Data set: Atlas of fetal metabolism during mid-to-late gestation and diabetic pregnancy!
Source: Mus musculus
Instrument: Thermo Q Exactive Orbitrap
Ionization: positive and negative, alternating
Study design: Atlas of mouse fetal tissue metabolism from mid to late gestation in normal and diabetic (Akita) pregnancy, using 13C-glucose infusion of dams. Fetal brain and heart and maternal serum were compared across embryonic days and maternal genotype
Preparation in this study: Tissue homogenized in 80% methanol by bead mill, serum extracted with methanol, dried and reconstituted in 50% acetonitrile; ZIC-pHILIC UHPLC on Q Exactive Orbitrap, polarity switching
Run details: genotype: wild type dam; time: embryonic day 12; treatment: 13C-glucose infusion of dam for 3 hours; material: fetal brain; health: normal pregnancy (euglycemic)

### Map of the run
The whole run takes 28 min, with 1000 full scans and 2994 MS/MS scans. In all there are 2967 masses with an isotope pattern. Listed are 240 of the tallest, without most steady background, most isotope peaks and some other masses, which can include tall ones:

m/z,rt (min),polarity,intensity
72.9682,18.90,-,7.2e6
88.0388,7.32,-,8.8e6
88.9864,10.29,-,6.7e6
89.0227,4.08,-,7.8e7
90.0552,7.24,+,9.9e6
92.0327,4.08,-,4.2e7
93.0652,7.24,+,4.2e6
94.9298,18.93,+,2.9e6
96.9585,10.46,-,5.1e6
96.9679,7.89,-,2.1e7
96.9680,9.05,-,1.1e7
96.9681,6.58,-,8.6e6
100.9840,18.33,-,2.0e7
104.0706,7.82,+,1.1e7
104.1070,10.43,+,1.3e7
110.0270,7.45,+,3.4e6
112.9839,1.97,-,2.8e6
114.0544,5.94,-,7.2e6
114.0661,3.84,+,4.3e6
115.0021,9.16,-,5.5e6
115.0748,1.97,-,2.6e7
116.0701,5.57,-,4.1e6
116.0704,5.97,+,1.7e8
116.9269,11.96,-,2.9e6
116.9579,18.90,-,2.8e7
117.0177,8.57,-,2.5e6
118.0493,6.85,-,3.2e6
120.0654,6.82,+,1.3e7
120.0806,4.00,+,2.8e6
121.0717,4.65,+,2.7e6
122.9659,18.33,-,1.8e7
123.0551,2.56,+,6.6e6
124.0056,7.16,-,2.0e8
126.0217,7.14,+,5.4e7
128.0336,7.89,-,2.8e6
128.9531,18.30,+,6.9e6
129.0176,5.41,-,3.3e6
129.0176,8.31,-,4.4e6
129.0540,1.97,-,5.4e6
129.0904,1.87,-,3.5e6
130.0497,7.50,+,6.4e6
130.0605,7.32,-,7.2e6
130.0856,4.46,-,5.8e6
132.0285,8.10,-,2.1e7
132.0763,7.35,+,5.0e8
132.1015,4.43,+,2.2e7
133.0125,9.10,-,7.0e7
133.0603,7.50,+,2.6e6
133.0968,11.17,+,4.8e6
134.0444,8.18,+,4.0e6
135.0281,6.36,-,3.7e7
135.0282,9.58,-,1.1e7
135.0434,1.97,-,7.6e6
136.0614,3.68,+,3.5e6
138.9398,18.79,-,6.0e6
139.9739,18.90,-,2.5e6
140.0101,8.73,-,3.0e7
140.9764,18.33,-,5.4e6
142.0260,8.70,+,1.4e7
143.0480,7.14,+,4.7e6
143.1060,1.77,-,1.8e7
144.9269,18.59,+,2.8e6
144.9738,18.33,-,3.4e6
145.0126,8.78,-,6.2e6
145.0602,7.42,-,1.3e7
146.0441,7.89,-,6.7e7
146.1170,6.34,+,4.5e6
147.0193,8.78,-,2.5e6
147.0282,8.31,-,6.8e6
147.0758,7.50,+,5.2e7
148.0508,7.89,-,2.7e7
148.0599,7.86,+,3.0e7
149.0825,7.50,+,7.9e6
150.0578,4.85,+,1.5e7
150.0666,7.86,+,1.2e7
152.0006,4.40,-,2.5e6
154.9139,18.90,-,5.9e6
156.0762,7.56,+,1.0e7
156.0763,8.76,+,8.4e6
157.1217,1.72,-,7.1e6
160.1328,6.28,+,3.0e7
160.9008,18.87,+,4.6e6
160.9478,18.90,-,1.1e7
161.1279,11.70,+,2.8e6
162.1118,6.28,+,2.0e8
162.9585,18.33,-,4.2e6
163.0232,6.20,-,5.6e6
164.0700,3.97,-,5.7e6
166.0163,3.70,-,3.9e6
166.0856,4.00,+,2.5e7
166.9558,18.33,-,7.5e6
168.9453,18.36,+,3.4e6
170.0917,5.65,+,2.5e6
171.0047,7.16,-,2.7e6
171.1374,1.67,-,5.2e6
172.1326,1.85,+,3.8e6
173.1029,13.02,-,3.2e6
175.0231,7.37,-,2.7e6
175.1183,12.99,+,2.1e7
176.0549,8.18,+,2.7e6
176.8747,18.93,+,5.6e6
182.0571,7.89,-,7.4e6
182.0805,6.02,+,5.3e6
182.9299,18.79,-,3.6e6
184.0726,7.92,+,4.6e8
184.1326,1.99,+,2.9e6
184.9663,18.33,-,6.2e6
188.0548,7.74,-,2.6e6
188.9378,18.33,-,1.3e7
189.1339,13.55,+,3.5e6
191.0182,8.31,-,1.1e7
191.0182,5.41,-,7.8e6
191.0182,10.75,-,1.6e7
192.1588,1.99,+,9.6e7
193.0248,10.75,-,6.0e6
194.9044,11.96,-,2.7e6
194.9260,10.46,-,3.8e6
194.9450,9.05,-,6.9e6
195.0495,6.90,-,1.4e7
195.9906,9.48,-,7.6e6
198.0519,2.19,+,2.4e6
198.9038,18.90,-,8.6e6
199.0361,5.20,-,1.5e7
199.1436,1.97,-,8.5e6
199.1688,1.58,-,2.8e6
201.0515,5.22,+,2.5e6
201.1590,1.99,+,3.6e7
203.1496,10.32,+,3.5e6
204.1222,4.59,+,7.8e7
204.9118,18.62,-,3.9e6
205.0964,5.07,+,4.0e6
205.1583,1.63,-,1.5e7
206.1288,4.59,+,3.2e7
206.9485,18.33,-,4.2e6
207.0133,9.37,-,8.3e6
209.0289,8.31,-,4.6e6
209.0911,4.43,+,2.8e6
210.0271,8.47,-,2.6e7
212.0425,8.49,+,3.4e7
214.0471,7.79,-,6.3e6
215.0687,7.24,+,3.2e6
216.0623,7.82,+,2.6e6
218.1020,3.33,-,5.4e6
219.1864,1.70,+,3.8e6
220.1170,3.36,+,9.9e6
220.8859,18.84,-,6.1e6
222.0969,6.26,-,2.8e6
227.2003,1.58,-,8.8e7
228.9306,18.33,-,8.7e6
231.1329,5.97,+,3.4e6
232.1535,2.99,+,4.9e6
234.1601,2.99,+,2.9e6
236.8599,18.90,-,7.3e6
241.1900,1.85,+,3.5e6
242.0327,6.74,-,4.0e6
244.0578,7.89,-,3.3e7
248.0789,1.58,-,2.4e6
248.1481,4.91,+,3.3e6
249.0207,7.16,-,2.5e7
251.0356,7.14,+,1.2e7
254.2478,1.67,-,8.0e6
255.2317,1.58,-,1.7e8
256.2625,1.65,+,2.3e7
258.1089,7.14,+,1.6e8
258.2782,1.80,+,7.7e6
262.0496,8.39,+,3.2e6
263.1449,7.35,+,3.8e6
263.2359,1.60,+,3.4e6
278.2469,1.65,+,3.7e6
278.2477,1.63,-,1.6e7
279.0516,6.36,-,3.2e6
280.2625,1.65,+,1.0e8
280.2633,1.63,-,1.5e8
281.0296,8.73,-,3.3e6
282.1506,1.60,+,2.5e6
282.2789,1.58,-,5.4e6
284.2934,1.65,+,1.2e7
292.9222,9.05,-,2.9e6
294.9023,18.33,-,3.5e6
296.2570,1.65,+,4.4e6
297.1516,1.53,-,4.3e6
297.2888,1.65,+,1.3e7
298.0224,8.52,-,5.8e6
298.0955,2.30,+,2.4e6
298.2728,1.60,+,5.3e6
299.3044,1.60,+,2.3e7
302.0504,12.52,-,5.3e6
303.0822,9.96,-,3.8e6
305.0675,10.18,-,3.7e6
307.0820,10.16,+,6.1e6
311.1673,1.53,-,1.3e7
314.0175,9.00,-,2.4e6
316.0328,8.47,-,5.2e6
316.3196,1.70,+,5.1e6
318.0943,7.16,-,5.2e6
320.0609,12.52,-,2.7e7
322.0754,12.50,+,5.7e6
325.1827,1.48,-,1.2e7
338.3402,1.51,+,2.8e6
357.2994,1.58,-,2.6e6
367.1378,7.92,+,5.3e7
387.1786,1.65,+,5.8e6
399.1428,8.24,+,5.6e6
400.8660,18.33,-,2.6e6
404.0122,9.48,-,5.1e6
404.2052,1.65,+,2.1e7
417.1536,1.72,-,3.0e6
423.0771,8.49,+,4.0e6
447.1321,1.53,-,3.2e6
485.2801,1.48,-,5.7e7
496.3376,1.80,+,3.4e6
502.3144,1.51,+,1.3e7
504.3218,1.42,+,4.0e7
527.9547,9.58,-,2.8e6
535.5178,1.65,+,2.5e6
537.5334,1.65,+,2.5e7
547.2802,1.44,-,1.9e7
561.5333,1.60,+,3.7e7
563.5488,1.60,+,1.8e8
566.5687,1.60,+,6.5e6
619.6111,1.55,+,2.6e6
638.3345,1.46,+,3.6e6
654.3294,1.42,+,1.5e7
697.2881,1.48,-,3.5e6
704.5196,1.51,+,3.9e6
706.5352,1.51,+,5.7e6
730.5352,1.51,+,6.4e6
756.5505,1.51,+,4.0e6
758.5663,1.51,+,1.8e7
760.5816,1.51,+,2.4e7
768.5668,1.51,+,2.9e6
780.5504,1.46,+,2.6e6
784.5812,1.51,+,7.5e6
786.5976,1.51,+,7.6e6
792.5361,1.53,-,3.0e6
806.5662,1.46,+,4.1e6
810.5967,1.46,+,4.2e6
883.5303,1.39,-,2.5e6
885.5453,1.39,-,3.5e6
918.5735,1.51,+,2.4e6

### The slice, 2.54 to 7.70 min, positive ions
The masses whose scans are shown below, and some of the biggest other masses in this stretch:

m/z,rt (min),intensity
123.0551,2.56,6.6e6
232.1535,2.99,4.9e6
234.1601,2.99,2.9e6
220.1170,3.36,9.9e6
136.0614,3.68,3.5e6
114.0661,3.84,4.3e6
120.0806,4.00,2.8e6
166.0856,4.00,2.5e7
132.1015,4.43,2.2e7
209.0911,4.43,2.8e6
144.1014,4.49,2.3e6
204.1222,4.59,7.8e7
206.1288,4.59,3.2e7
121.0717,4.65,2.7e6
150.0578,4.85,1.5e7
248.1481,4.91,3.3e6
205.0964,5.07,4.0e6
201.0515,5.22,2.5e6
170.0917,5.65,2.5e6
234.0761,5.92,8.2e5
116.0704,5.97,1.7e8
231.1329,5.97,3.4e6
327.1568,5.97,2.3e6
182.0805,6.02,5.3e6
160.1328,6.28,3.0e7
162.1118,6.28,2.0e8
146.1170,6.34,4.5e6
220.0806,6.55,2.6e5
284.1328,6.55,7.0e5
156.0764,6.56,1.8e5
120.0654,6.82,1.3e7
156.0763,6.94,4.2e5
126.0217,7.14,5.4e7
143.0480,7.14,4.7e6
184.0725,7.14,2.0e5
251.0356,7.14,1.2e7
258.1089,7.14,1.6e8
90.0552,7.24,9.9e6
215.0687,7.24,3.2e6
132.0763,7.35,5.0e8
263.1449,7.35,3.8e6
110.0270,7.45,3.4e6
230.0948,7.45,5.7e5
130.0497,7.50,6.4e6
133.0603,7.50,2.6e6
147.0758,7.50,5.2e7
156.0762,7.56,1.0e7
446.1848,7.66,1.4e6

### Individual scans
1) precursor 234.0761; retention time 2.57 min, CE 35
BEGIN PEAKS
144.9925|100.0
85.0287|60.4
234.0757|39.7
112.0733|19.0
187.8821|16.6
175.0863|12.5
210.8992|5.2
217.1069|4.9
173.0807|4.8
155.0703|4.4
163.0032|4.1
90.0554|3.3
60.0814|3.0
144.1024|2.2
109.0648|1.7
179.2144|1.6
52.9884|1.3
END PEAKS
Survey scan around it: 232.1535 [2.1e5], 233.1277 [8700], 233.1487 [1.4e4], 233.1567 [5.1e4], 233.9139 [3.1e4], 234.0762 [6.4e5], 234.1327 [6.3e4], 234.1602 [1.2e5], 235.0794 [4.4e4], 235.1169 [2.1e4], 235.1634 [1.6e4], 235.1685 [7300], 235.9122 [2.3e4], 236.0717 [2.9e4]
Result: [M+Na]+ of C7H17NO4S; best candidate, uncertain: C[N+](C)(CCO)CCCS(=O)(=O)[O-]. Estimated probability 0.56. Likely class: Organic sulfonic acids and derivatives.
Chance of each structure for C7H17NO4S [M+Na]+:
- C[N+](C)(CCO)CCCS(=O)(=O)[O-] 56%
- other 44%
Peaks:
- 85.0287: C4H5O2+
- 112.0733: C4H11NNaO+
- 144.9925: C3H6NaO3S+ (loss of C4H11NO)
- 163.0032: C3H8NaO4S+ (loss of C4H9N)
- 234.0757: precursor

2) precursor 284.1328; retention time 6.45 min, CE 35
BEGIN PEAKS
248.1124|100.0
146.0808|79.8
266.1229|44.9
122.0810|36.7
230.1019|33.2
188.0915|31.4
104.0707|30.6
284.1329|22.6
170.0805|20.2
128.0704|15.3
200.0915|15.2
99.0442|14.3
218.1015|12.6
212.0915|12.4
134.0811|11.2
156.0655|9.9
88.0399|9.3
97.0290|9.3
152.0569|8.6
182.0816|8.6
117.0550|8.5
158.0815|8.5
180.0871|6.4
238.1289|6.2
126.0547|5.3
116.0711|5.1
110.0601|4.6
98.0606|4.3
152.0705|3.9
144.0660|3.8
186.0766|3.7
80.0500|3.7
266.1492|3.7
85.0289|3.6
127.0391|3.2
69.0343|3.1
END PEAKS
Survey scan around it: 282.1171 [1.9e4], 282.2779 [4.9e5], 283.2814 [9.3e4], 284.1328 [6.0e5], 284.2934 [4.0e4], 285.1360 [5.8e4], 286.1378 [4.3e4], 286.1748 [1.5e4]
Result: Level 3: C10H21NO8 | [M+H]+ | O=CC(NCC(O)C(O)CO)C(O)C(O)C(O)CO or isomer.
Peaks:
- 69.0343: C4H5O+
- 85.0289: C4H5O2+
- 97.0290: C5H5O2+
- 98.0606: C5H8NO+
- 99.0442: C5H7O2+
- 104.0707: C4H10NO2+
- 110.0601: C6H8NO+
- 117.0550: C5H9O3+
- 122.0810: C4H12NO3+
- 126.0547: C6H8NO2+
- 127.0391: C6H7O3+
- 128.0704: C6H10NO2+
- 134.0811: C5H12NO3+
- 144.0660: C6H10NO3+
- 146.0808: C6H12NO3+
- 156.0655: C7H10NO3+
- 158.0815: C7H12NO3+
- 170.0805: C8H12NO3+
- 182.0816: C9H12NO3+
- 186.0766: C8H12NO4+
- 188.0915: C8H14NO4+
- 200.0915: C9H14NO4+
- 212.0915: C10H14NO4+
- 218.1015: C9H16NO5+
- 230.1019: C10H16NO5+ (loss of 3 H2O)
- 248.1124: C10H18NO6+ (loss of 2 H2O)
- 266.1229: C10H20NO7+ (loss of H2O)
- 284.1329: precursor

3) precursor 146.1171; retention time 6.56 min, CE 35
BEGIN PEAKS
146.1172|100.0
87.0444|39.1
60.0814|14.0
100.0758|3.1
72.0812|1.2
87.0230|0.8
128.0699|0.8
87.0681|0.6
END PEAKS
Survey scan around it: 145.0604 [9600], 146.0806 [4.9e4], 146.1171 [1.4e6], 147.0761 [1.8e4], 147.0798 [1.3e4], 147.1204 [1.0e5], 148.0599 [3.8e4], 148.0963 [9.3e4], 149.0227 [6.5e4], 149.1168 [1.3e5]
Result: Ion formula C7H16NO2+; adduct and structure open. Estimated probability 1.00.
Peaks:
- 60.0814: C3H10N+ (loss of C4H6O2)
- 87.0444: C4H7O2+ (loss of C3H9N)
- 100.0758: C5H10NO+ (loss of C2H6O)
- 146.1172: precursor

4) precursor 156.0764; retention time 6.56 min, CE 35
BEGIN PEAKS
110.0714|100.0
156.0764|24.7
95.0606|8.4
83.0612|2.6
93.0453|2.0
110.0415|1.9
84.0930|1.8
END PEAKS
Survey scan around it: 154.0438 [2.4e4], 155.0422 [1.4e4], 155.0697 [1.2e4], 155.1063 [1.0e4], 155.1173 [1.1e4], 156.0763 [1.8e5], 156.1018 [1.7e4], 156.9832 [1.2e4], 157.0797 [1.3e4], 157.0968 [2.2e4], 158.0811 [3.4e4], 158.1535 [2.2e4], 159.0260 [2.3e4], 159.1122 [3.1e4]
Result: Best structure, with high confidence: histidine, NC(Cc1c[nH]cn1)C(=O)O (C6H9N3O2, [M+H]+). Estimated probability 0.90.
Chance of each structure for C6H9N3O2 [M+H]+:
- histidine, NC(Cc1c[nH]cn1)C(=O)O 90%
- other 10%
Peaks:
- 95.0606: C5H7N2+ (loss of CH3NO2)
- 110.0714: C5H8N3+ histidine immonium
- 156.0764: precursor

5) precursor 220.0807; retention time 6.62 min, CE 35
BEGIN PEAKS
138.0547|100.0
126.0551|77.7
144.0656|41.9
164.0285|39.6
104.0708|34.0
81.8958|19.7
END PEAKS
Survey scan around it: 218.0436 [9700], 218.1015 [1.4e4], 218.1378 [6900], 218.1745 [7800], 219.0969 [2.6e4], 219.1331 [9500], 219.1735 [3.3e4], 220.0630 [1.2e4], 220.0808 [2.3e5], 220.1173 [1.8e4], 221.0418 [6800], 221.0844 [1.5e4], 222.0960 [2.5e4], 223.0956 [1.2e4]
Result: Ion formula C8H14NO6+; adduct and structure open. Estimated probability 0.98.
Peaks:
- 104.0708: C4H10NO2+
- 126.0551: C6H8NO2+ (loss of C2H6O4)
- 138.0547: C7H8NO2+
- 144.0656: C6H10NO3+ (loss of C2H4O3)

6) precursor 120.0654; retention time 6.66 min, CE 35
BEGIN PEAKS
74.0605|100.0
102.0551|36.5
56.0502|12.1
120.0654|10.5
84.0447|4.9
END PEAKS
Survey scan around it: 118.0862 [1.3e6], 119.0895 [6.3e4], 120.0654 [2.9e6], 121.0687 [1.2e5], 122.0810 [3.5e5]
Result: Likely formula C4H9NO3 ([M+H]+, ion C4H10NO3+). Estimated probability 1.00. Likely class: Carboxylic acids and derivatives.
Chance of each structure for C4H9NO3 [M+H]+:
- threonine, CC(O)C(N)C(=O)O 16%
- other 84%
Peaks:
- 56.0502: C3H6N+ (loss of CH2O2 + H2O)
- 74.0605: C3H8NO+ (loss of CH2O2)
- 84.0447: C4H6NO+ (loss of 2 H2O)
- 102.0551: C4H8NO2+ (loss of H2O)
- 120.0654: precursor

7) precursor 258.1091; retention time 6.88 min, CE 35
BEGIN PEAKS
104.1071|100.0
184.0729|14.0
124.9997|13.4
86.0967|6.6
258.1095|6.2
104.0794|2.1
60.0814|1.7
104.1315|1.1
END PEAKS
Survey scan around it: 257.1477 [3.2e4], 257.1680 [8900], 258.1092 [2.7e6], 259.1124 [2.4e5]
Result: [M+H]+ of Glycero-3-phosphocholine (C8H20NO6P); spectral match. C[N+](C)(C)CCOP(=O)([O-])OCC(O)CO.
Peaks:
- 60.0814: C3H10N+
- 86.0967: C5H12N+
- 104.1071: C5H14NO+
- 124.9997: C2H6O4P+
- 184.0729: C5H15NO4P+ (loss of C3H6O2)
- 258.1095: precursor

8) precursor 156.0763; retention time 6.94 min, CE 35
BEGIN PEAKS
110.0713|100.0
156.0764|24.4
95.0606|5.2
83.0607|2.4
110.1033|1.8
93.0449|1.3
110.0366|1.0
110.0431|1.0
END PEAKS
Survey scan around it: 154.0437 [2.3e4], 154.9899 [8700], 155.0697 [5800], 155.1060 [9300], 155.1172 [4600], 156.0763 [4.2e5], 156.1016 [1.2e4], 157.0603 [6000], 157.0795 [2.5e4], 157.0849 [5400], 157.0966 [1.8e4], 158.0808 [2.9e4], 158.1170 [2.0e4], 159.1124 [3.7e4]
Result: Best structure, with high confidence: histidine, NC(Cc1c[nH]cn1)C(=O)O (C6H9N3O2, [M+H]+). Estimated probability 0.90.
Chance of each structure for C6H9N3O2 [M+H]+:
- histidine, NC(Cc1c[nH]cn1)C(=O)O 90%
- other 10%
Peaks:
- 95.0606: C5H7N2+ (loss of CH3NO2)
- 110.0713: C5H8N3+ histidine immonium
- 156.0764: precursor

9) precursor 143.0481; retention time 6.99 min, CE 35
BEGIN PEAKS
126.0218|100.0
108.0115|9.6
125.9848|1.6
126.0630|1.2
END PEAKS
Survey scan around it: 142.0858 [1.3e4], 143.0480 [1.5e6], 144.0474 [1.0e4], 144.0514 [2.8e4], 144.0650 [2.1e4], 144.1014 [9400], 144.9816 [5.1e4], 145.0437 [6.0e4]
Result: [M+NH4]+ of C2H7NO3S, probably Taurine, NCCS(=O)(=O)O. Estimated probability 0.78.
Chance of each structure for C2H7NO3S [M+NH4]+:
- Taurine, NCCS(=O)(=O)O 78%
- other 22%
Peaks:
- 108.0115: C2H6NO2S+ (loss of H2O + NH3)
- 126.0218: C2H8NO3S+ (loss of NH3)

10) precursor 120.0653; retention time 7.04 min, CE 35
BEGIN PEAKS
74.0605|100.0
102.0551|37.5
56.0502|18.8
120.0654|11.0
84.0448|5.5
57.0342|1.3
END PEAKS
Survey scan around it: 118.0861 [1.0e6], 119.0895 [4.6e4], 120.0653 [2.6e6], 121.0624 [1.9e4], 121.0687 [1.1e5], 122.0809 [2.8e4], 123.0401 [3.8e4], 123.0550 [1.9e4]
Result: Likely formula C4H9NO3 ([M+H]+, ion C4H10NO3+). Estimated probability 1.00. Likely class: Carboxylic acids and derivatives.
Chance of each structure for C4H9NO3 [M+H]+:
- threonine, CC(O)C(N)C(=O)O 16%
- other 84%
Peaks:
- 56.0502: C3H6N+ (loss of CH2O2 + H2O)
- 74.0605: C3H8NO+ (loss of CH2O2)
- 84.0448: C4H6NO+ (loss of 2 H2O)
- 102.0551: C4H8NO2+ (loss of H2O)
- 120.0654: precursor

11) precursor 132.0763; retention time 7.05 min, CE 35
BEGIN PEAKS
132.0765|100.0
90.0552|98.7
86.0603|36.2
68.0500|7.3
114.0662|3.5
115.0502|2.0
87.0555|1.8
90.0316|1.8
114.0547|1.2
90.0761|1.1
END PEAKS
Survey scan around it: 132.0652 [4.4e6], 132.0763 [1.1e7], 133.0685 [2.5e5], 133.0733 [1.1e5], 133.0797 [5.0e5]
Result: C4H9N3O2, seen as [M+H]+. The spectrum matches Creatine, CN(CC(=O)O)C(=N)N (MSI level 2).
Peaks:
- 87.0555: C3H7N2O+ (loss of CH3NO)
- 90.0552: C3H8NO2+ (loss of CH2N2)
- 114.0662: C4H8N3O+ (loss of H2O)
- 115.0502: C4H7N2O2+ (loss of NH3)
- 132.0765: precursor

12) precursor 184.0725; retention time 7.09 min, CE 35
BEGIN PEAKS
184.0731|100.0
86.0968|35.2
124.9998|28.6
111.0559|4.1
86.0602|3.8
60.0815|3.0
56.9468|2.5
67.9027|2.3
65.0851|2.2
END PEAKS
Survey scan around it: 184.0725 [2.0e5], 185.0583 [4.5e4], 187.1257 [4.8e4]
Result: This mass peaks at the same time as that of scan 7, which has this ion among its fragments, so it may be a piece broken off in the ion source. From this scan alone: Best structure, with high confidence: Phosphocholine, C[N+](C)(C)CCOP(=O)([O-])O (C5H15NO4P, [M]+). Estimated probability 0.94.
Chance of each structure for C5H14NO4P [M]+:
- Phosphocholine, C[N+](C)(C)CCOP(=O)([O-])O 94%
- other 6%
Peaks:
- 60.0815: C3H10N+ protonated trimethylamine
- 86.0602: C4H8NO+
- 86.0968: C5H12N+ (loss of H3PO4)
- 124.9998: C2H6O4P+ (loss of C3H9N)
- 184.0731: precursor

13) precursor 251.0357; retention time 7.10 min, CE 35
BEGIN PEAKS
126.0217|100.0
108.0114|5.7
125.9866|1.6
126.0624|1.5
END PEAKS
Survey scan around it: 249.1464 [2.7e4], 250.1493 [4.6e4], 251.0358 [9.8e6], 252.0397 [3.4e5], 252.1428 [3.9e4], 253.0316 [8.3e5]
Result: Appears at about the same time as scan 9, and together they fit one molecule, C2H7NO3S, as [M+NH4]+ there and [2M+H]+ here. The ion is then C4H15N2O6S2+.
Peaks:
- 108.0114: C2H6NO2S+
- 126.0217: C2H8NO3S+

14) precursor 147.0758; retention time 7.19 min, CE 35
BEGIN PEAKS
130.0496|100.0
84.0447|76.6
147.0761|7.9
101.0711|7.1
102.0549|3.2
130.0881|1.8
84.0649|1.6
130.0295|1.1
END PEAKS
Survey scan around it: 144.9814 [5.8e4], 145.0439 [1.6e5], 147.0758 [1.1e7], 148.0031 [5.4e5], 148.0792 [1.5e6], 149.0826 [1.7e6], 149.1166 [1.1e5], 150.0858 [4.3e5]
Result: [M+H]+ of Glutamine (C5H10N2O3); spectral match. NC(=O)CCC(N)C(=O)O.
Peaks:
- 84.0447: C4H6NO+ (loss of CH5NO2)
- 101.0711: C4H9N2O+ (loss of CH2O2)
- 102.0549: C4H8NO2+ (loss of CH3NO)
- 130.0496: C5H8NO3+ (loss of NH3)
- 147.0761: precursor

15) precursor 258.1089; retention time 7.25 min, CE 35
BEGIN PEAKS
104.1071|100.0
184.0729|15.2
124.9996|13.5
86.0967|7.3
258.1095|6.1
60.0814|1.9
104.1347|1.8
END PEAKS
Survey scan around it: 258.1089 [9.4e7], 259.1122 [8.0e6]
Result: Glycero-3-phosphocholine, C8H20NO6P, [M+H]+, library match (level 2). SMILES C[N+](C)(C)CCOP(=O)([O-])OCC(O)CO.
Peaks:
- 60.0814: C3H10N+
- 86.0967: C5H12N+
- 104.1071: C5H14NO+
- 124.9996: C2H6O4P+
- 184.0729: C5H15NO4P+ (loss of C3H6O2)
- 258.1095: precursor

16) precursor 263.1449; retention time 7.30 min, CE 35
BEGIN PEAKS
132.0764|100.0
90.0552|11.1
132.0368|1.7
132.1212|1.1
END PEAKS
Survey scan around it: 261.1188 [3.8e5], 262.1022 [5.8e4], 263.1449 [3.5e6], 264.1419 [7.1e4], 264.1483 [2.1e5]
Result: This mass peaks at the same time as that of scan 11, and the two masses fit one molecule, C4H9N3O2, as [M+H]+ there and [2M+H]+ here. So this ion is probably C8H19N6O4+.
Peaks:
- 90.0552: C3H8NO2+
- 132.0764: C4H10N3O2+

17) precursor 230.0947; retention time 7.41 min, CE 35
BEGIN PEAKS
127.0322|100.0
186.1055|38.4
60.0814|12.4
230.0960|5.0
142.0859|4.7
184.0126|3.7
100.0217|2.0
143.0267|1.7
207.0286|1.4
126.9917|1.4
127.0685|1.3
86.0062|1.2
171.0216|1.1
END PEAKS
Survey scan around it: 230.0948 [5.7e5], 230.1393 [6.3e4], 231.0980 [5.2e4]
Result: C9H15N3O2S, seen as [M+H]+. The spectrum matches Ergothioneine, C[N+](C)(C)C(Cc1c[nH]c(=S)[nH]1)C(=O)[O-] (MSI level 2).
Peaks:
- 60.0814: C3H10N+ protonated trimethylamine
- 86.0062: C3H4NS+
- 100.0217: C4H6NS+
- 127.0322: C5H7N2S+
- 143.0267: C5H7N2OS+ (loss of C4H9NO)
- 171.0216: C6H7N2O2S+ (loss of C3H9N)
- 186.1055: C8H16N3S+ (loss of CO2)
- 230.0960: precursor

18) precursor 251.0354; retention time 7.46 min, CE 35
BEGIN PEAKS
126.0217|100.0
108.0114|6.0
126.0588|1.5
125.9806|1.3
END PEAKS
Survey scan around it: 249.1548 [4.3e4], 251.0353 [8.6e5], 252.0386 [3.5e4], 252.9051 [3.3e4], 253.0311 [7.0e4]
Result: This mass peaks at the same time as that of scan 9, and the two masses fit one molecule, C2H7NO3S, as [M+NH4]+ there and [2M+H]+ here. The ion is then C4H15N2O6S2+.
Peaks:
- 108.0114: C2H6NO2S+
- 126.0217: C2H8NO3S+

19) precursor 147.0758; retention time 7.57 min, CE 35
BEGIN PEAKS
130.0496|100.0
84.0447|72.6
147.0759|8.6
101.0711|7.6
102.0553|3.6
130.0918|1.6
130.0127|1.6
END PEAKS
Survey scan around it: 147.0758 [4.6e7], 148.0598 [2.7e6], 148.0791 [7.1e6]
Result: Best structure, with high confidence: Glutamine, NC(=O)CCC(N)C(=O)O (C5H10N2O3, [M+H]+). Estimated probability 0.91. Likely class: Carboxylic acids and derivatives.
Chance of each structure for C5H10N2O3 [M+H]+:
- Glutamine, NC(=O)CCC(N)C(=O)O 91%
- other 9%
Peaks:
- 84.0447: C4H6NO+ (loss of CH5NO2)
- 101.0711: C4H9N2O+ (loss of CH2O2)
- 130.0496: C5H8NO3+ (loss of NH3)
- 147.0759: precursor

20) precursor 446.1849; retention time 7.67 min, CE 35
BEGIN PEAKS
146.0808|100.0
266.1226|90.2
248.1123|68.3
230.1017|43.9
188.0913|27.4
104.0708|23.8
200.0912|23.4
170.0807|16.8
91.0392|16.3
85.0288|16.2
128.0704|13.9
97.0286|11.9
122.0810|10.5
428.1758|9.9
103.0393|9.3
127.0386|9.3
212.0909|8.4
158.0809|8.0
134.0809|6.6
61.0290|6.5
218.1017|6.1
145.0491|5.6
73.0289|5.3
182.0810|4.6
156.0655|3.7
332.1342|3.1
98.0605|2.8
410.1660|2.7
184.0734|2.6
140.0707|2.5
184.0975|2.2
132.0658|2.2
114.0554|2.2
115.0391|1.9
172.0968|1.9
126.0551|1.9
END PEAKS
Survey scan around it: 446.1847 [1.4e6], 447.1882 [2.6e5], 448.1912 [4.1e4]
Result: Ion formula C16H32NO13+; adduct and structure open. Estimated probability 1.00. Likely class: Organooxygen compounds.
Peaks:
- 61.0290: C2H5O2+
- 73.0289: C3H5O2+
- 85.0288: C4H5O2+
- 91.0392: C3H7O3+
- 97.0286: C5H5O2+
- 103.0393: C4H7O3+
- 104.0708: C4H10NO2+
- 122.0810: C4H12NO3+
- 127.0386: C6H7O3+
- 128.0704: C6H10NO2+
- 134.0809: C5H12NO3+
- 145.0491: C6H9O4+
- 146.0808: C6H12NO3+
- 158.0809: C7H12NO3+
- 170.0807: C8H12NO3+
- 182.0810: C9H12NO3+
- 188.0913: C8H14NO4+
- 200.0912: C9H14NO4+
- 212.0909: C10H14NO4+
- 218.1017: C9H16NO5+
- 230.1017: C10H16NO5+
- 248.1123: C10H18NO6+
- 266.1226: C10H20NO7+
- 428.1758: C16H30NO12+ (loss of H2O)

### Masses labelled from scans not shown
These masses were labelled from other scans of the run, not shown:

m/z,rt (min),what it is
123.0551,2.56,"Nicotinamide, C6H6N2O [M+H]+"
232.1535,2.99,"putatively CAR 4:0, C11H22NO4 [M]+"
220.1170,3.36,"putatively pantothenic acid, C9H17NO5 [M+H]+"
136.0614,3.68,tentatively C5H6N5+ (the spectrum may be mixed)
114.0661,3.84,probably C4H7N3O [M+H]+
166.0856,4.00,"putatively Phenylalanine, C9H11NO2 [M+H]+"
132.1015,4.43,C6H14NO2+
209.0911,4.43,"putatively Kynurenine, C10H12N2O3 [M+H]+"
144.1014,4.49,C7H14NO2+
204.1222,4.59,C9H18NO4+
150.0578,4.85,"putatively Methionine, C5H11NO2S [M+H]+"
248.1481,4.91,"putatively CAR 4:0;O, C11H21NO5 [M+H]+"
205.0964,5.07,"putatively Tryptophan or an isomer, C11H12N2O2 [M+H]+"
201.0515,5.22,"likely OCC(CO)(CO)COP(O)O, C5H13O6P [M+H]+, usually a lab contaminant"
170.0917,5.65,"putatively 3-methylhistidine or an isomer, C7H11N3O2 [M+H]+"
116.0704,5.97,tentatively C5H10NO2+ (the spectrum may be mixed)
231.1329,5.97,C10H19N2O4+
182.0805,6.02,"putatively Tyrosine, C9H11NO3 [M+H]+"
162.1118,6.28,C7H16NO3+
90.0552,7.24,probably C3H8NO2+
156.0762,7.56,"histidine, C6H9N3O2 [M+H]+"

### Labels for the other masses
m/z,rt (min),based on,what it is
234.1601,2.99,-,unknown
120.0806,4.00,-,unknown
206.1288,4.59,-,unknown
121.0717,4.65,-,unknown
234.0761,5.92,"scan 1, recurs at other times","tentatively C[N+](C)(CCO)CCCS(=O)(=O)[O-], C7H17NO4S [M+Na]+, usually a lab contaminant (perhaps background, or a peak's tail)"
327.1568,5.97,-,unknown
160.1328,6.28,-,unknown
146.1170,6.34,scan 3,C7H16NO2+
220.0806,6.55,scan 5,C8H14NO6+
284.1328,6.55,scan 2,"tentatively O=CC(NCC(O)C(O)CO)C(O)C(O)C(O)CO or an isomer, C10H21NO8 [M+H]+"
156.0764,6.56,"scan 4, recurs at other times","histidine, C6H9N3O2 [M+H]+ (perhaps background, or a peak's tail)"
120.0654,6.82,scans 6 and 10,probably C4H9NO3 [M+H]+
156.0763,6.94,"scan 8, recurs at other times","histidine, C6H9N3O2 [M+H]+ (perhaps background, or a peak's tail)"
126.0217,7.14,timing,probably [M+H]+ of the molecule that gives 143.0480 (likely Taurine)
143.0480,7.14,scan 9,"likely Taurine, C2H7NO3S [M+NH4]+"
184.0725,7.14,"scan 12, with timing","Phosphocholine, C5H15NO4P [M]+, though it may just be an in-source fragment of the molecule that gives 258.1089 (putatively Glycero-3-phosphocholine)"
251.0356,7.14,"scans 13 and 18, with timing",probably [2M+H]+ of the molecule that gives 143.0480 (likely Taurine)
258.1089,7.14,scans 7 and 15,"putatively Glycero-3-phosphocholine, C8H20NO6P [M+H]+"
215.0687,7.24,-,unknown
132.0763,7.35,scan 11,"putatively Creatine, C4H9N3O2 [M+H]+"
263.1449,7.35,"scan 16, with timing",probably [2M+H]+ of the molecule that gives 132.0763 (putatively Creatine)
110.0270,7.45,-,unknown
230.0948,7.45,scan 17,"putatively Ergothioneine, C9H15N3O2S [M+H]+"
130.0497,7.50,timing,probably [M+H-NH3]+ of the molecule that gives 147.0758 (putatively Glutamine)
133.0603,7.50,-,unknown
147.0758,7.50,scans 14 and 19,"putatively Glutamine, C5H10N2O3 [M+H]+"
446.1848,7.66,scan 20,C16H32NO13+

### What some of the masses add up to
- At 7.14 min, 3 masses probably come from one molecule, likely Taurine (C2H7NO3S): 143.0480 [M+NH4]+, 126.0217 [M+H]+ and 251.0356 [2M+H]+.
- At 7.35 min, 2 masses probably come from one molecule, putatively Creatine (C4H9N3O2): 132.0763 [M+H]+ and 263.1449 [2M+H]+.
- At 7.50 min, 2 masses probably come from one molecule, putatively Glutamine (C5H10N2O3): 147.0758 [M+H]+ and 130.0497 [M+H-NH3]+.